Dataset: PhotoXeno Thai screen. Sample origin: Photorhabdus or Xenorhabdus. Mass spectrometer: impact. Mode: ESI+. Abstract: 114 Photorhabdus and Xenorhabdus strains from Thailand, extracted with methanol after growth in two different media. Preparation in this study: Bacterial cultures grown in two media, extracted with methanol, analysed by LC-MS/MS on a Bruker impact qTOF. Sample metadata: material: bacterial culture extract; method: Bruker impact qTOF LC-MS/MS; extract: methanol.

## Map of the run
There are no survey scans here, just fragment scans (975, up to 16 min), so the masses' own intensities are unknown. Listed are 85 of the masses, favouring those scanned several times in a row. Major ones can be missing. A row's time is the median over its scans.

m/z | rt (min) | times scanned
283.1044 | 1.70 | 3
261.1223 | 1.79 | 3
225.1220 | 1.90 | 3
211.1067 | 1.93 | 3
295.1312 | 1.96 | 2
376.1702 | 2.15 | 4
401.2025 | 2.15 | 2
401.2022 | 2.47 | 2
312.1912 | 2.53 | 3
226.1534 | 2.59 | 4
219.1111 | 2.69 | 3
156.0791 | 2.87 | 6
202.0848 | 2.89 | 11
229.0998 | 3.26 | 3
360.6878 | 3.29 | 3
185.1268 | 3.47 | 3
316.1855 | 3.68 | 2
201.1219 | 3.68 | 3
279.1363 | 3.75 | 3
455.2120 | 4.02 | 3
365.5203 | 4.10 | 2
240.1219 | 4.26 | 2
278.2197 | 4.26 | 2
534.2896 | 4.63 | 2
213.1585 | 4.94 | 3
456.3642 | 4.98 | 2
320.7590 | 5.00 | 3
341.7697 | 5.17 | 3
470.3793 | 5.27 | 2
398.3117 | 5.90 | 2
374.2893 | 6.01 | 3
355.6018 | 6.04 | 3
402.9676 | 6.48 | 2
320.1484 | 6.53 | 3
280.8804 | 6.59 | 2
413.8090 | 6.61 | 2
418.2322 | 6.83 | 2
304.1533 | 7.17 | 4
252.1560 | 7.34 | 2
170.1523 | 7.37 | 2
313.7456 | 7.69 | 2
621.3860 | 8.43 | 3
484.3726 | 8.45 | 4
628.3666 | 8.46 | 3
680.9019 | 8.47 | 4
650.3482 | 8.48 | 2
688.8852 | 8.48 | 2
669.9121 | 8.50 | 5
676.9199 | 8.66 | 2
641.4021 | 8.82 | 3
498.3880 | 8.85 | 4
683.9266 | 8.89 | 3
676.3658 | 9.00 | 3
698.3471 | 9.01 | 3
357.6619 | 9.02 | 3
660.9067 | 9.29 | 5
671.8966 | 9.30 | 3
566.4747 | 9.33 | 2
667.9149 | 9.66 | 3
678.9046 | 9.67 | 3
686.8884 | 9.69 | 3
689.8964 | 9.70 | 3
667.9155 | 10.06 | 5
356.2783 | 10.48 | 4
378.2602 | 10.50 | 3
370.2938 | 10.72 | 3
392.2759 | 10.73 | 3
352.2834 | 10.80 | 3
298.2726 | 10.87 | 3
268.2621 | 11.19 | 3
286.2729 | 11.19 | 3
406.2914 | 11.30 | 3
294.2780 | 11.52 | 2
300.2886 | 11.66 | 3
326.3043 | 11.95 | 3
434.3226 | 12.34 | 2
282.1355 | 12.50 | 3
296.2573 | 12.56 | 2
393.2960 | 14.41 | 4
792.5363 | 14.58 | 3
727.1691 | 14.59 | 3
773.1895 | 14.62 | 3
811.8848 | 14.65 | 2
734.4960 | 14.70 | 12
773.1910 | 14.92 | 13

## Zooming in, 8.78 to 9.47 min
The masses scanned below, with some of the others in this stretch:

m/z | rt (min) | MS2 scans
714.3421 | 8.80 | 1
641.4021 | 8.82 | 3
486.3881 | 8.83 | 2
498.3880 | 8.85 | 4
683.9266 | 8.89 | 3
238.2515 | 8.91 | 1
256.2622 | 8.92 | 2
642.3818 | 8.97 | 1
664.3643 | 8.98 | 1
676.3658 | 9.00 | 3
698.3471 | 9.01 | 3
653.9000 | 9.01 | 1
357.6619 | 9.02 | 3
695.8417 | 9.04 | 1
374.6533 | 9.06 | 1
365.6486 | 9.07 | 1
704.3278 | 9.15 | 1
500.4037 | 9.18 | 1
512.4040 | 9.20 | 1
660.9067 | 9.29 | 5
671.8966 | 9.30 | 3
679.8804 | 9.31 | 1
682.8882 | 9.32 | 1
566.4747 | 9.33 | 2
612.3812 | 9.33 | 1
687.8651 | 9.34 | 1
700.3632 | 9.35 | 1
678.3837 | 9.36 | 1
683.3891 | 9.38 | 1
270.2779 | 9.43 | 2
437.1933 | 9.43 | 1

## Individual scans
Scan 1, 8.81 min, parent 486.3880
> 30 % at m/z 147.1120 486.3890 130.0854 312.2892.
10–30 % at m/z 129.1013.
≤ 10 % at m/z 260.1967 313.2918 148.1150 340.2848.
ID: C26H52N3O5+; most likely C26H51N3O5 as [M+H]+. No structure assigned. (p = 1.00). Likely class: Polypeptides.
Annotated peaks: 130.0854: C6H12NO2+; 147.1120: C6H15N2O2+; 312.2892: C19H38NO2+; 340.2848: C20H38NO3+; 486.3890: precursor
Chance of each structure for C26H51N3O5 [M+H]+: CCCCCCCCCCCC(O)CC(=O)NC(C(=O)NC(CCCCN)C(=O)O)C(C)CC (in silico) (9%); CCCCCCCCCCCC(O)CC(=O)NC(CC(C)C)C(=O)NC(CCCCN)C(=O)O (in silico) (4%); none of these (87%)

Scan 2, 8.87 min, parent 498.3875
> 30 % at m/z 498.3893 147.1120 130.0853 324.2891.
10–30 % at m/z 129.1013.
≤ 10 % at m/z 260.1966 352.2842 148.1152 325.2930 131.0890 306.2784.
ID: C27H52N3O5+; most likely C27H51N3O5 as [M+H]+. No structure assigned. (p = 0.81).
Annotated peaks: 130.0853: C6H12NO2+; 147.1120: C6H15N2O2+; 324.2891: C20H38NO2+; 352.2842: C21H38NO3+; 498.3893: precursor

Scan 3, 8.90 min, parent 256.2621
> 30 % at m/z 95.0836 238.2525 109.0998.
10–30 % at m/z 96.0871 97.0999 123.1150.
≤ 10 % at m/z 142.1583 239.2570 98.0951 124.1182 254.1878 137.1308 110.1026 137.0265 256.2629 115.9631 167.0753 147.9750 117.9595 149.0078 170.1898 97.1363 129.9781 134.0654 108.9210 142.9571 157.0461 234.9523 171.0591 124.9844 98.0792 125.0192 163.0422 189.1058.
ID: Ion formula probably C16H34NO+. This ion alone may not settle the call. (p = 0.74).
Annotated peaks: 95.0836: C7H11+; 97.0999: C7H13+; 98.0951: C6H12N+; 109.0998: C8H13+; 123.1150: C9H15+; 137.1308: C10H17+; 142.1583: C9H20N+; 238.2525: C16H32N+ (loss of H2O); 256.2629: precursor

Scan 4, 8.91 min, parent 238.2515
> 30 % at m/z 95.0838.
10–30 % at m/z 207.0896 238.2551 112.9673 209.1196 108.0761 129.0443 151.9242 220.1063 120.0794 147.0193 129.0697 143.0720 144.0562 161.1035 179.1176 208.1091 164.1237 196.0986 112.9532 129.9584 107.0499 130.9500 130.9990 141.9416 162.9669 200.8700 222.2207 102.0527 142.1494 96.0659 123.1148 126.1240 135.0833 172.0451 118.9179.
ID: Ion formula probably C16H32N+. Much of the strong signal is not assigned to this ion.

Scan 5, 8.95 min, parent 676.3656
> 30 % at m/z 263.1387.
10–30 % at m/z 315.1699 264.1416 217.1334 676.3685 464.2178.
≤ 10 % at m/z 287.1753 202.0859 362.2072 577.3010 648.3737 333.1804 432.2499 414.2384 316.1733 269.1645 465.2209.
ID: C37H50N5O7+; most likely C37H49N5O7 as [M+H]+. No structure assigned. (p = 0.99). Likely class: Peptidomimetics.
Annotated peaks: 202.0859: C12H12NO2+; 217.1334: C13H17N2O+; 464.2178: C26H30N3O5+; 577.3010: C32H41N4O6+ (loss of C5H9NO); 676.3685: precursor

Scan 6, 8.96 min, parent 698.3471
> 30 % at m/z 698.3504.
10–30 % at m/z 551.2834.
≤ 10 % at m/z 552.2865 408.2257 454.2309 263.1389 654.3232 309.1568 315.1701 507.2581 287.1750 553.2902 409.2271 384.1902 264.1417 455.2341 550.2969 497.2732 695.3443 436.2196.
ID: Elutes with scan 5, and together they fit one molecule, C37H49N5O7, as [M+H]+ there and [M+Na]+ here. So this ion is probably C37H49N5NaO7+.

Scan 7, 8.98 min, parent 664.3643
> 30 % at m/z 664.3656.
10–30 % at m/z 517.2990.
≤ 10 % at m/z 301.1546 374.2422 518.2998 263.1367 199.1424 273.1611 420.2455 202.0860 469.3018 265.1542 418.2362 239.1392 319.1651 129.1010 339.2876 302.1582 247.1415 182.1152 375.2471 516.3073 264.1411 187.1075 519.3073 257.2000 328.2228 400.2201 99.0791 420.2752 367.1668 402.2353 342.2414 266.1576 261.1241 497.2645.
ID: Ion formula probably C34H51N5NaO7+. (p = 0.56).
Annotated peaks: 99.0791: C6H11O+; 202.0860: C12H12NO2+; 664.3656: precursor
Chance of each structure for C34H51N5O7 [M+Na]+: Chrysogeamide F, CCCCC(C)C1CC(=O)NCC(=O)N2CCCC2C(=O)NC(CC(C)C)C(=O)NC(C)C(=O)NC(Cc2ccccc2)C(=O)O1 (19%); none of these (81%)

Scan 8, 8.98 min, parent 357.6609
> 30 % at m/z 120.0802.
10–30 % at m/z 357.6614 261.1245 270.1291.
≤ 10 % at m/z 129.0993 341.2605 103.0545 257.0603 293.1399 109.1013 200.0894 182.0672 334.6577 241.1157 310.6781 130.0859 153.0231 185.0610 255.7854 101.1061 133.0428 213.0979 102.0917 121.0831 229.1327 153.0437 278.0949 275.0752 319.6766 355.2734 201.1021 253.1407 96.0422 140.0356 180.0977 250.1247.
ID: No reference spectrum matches. Formula: undetermined. Fragments with one fitting formula: 109.1013 C8H13+, 101.1061 C5H13N2+.

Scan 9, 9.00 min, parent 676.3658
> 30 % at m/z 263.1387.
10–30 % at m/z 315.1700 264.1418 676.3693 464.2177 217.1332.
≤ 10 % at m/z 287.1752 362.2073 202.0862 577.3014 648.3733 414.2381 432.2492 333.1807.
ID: C37H50N5O7+; most likely C37H49N5O7 as [M+H]+. No structure assigned. (p = 0.99). Likely class: Peptidomimetics.
Annotated peaks: 202.0862: C12H12NO2+; 217.1332: C13H17N2O+; 464.2177: C26H30N3O5+; 577.3014: C32H41N4O6+ (loss of C5H9NO); 648.3733: C36H50N5O6+ (loss of CO); 676.3693: precursor

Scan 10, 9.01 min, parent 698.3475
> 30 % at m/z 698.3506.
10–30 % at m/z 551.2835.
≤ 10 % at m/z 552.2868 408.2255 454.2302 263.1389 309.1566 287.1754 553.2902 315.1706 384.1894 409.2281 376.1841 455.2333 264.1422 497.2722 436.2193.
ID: Appears at about the same time as scan 5, and together they fit one molecule, C37H49N5O7, as [M+H]+ there and [M+Na]+ here. So this ion is probably C37H49N5NaO7+.

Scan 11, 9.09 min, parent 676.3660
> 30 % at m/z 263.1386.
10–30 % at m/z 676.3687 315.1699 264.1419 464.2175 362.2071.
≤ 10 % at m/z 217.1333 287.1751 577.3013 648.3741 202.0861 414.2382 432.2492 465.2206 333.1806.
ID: C37H50N5O7+; most likely C37H49N5O7 as [M+H]+. No structure assigned. (p = 0.99). Likely class: Peptidomimetics.
Annotated peaks: 202.0861: C12H12NO2+; 217.1333: C13H17N2O+; 464.2175: C26H30N3O5+; 577.3013: C32H41N4O6+ (loss of C5H9NO); 648.3741: C36H50N5O6+ (loss of CO); 676.3687: precursor

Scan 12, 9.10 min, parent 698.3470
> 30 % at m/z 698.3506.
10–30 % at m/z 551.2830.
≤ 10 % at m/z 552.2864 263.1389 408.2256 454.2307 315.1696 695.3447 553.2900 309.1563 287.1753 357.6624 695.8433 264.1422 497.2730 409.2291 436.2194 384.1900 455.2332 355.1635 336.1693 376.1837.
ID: Comes out with scan 5, and together they fit one molecule, C37H49N5O7, as [M+H]+ there and [M+Na]+ here. So this ion is probably C37H49N5NaO7+.

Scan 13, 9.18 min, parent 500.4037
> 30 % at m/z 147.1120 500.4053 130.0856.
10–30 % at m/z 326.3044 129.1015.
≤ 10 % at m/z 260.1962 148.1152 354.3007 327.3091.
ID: C27H54N3O5+; most likely C27H53N3O5 as [M+H]+. No structure assigned. (p = 0.99). Likely class: Polypeptides.
Annotated peaks: 130.0856: C6H12NO2+; 147.1120: C6H15N2O2+; 260.1962: C12H26N3O3+; 326.3044: C20H40NO2+; 500.4053: precursor

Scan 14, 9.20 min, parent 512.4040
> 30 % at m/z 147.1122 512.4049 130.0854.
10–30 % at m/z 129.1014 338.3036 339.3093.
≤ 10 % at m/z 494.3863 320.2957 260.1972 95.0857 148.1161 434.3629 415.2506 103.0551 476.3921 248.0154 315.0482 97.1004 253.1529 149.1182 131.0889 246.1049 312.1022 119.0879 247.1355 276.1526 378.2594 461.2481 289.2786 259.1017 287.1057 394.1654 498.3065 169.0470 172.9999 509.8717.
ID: C28H54N3O5+; most likely C28H53N3O5 as [M+H]+. No structure assigned. (p = 0.79).
Annotated peaks: 95.0857: C7H11+; 97.1004: C7H13+; 103.0551: C8H7+; 130.0854: C6H12NO2+; 147.1122: C6H15N2O2+; 253.1529: C13H21N2O3+; 320.2957: C21H38NO+; 338.3036: C21H40NO2+; 434.3629: C27H48NO3+ (loss of CH6N2O2); 512.4049: precursor

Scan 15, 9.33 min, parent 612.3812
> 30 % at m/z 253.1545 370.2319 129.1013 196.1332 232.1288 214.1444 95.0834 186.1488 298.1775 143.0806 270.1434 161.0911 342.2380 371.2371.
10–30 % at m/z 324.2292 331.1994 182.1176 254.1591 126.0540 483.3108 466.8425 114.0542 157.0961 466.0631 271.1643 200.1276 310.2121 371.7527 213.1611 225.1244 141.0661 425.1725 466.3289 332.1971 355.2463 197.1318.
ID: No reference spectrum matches. Formula: undetermined. Precursor loses C6H10O4 to 466.3289.

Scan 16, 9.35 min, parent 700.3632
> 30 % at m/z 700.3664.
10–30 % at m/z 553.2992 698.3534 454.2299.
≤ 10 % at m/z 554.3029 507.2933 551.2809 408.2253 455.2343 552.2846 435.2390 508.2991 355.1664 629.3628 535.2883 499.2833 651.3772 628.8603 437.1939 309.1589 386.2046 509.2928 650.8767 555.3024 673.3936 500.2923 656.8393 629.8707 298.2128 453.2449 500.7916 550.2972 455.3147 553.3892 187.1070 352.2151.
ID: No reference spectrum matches. Ranked ion formulas (unconfirmed): C38H54NO11+ 0.13.

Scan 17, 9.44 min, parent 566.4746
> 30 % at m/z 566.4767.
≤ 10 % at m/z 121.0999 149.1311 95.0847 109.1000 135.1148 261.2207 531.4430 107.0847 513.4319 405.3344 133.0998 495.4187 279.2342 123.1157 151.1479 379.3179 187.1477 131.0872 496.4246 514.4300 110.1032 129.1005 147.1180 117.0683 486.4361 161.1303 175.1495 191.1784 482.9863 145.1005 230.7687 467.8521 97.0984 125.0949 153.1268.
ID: Ion formula probably C34H64NO5+. (p = 0.55).
Annotated peaks: 95.0847: C7H11+; 107.0847: C8H11+; 109.1000: C8H13+; 117.0683: C9H9+; 121.0999: C9H13+; 123.1157: C9H15+; 125.0949: C8H13O+; 133.0998: C10H13+; 135.1148: C10H15+; 145.1005: C11H13+; 149.1311: C11H17+; 151.1479: C11H19+; 153.1268: C10H17O+; 161.1303: C12H17+; 187.1477: C14H19+; 191.1784: C14H23+; 261.2207: C18H29O+; 379.3179: C24H43O3+; 405.3344: C26H45O3+; 495.4187: C34H55O2+; 513.4319: C34H57O3+ (loss of 2 H2O + NH3); 531.4430: C34H59O4+ (loss of H2O + NH3); 566.4767: precursor

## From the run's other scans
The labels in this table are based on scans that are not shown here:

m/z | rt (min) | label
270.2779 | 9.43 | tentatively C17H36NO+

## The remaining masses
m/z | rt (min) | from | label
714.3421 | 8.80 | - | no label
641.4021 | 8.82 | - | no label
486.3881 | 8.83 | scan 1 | probably C26H51N3O5 [M+H]+
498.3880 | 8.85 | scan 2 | probably C27H51N3O5 [M+H]+
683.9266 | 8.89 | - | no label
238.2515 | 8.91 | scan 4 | tentatively C16H32N+ (the spectrum may be mixed)
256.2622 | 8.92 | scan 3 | tentatively C16H34NO+
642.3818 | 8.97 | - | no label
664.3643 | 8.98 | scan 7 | tentatively C34H51N5NaO7+
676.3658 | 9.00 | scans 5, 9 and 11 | probably C37H49N5O7 [M+H]+
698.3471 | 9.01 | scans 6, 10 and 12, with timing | probably [M+Na]+ of the molecule that gives 676.3658 (C37H49N5O7)
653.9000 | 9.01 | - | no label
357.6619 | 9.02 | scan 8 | no label
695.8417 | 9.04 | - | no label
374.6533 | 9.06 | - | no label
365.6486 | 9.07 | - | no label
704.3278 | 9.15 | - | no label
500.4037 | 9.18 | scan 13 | probably C27H53N3O5 [M+H]+
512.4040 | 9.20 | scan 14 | probably C28H53N3O5 [M+H]+
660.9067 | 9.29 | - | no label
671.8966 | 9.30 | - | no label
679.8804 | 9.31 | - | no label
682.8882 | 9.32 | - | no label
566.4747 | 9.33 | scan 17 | tentatively C34H64NO5+
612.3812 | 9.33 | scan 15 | no label
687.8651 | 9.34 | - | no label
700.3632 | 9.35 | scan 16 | no label
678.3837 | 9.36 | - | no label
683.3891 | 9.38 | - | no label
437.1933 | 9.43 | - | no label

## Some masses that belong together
- At 9.00 min, 2 masses probably come from one molecule, C37H49N5O7: 676.3658 [M+H]+ and 698.3471 [M+Na]+.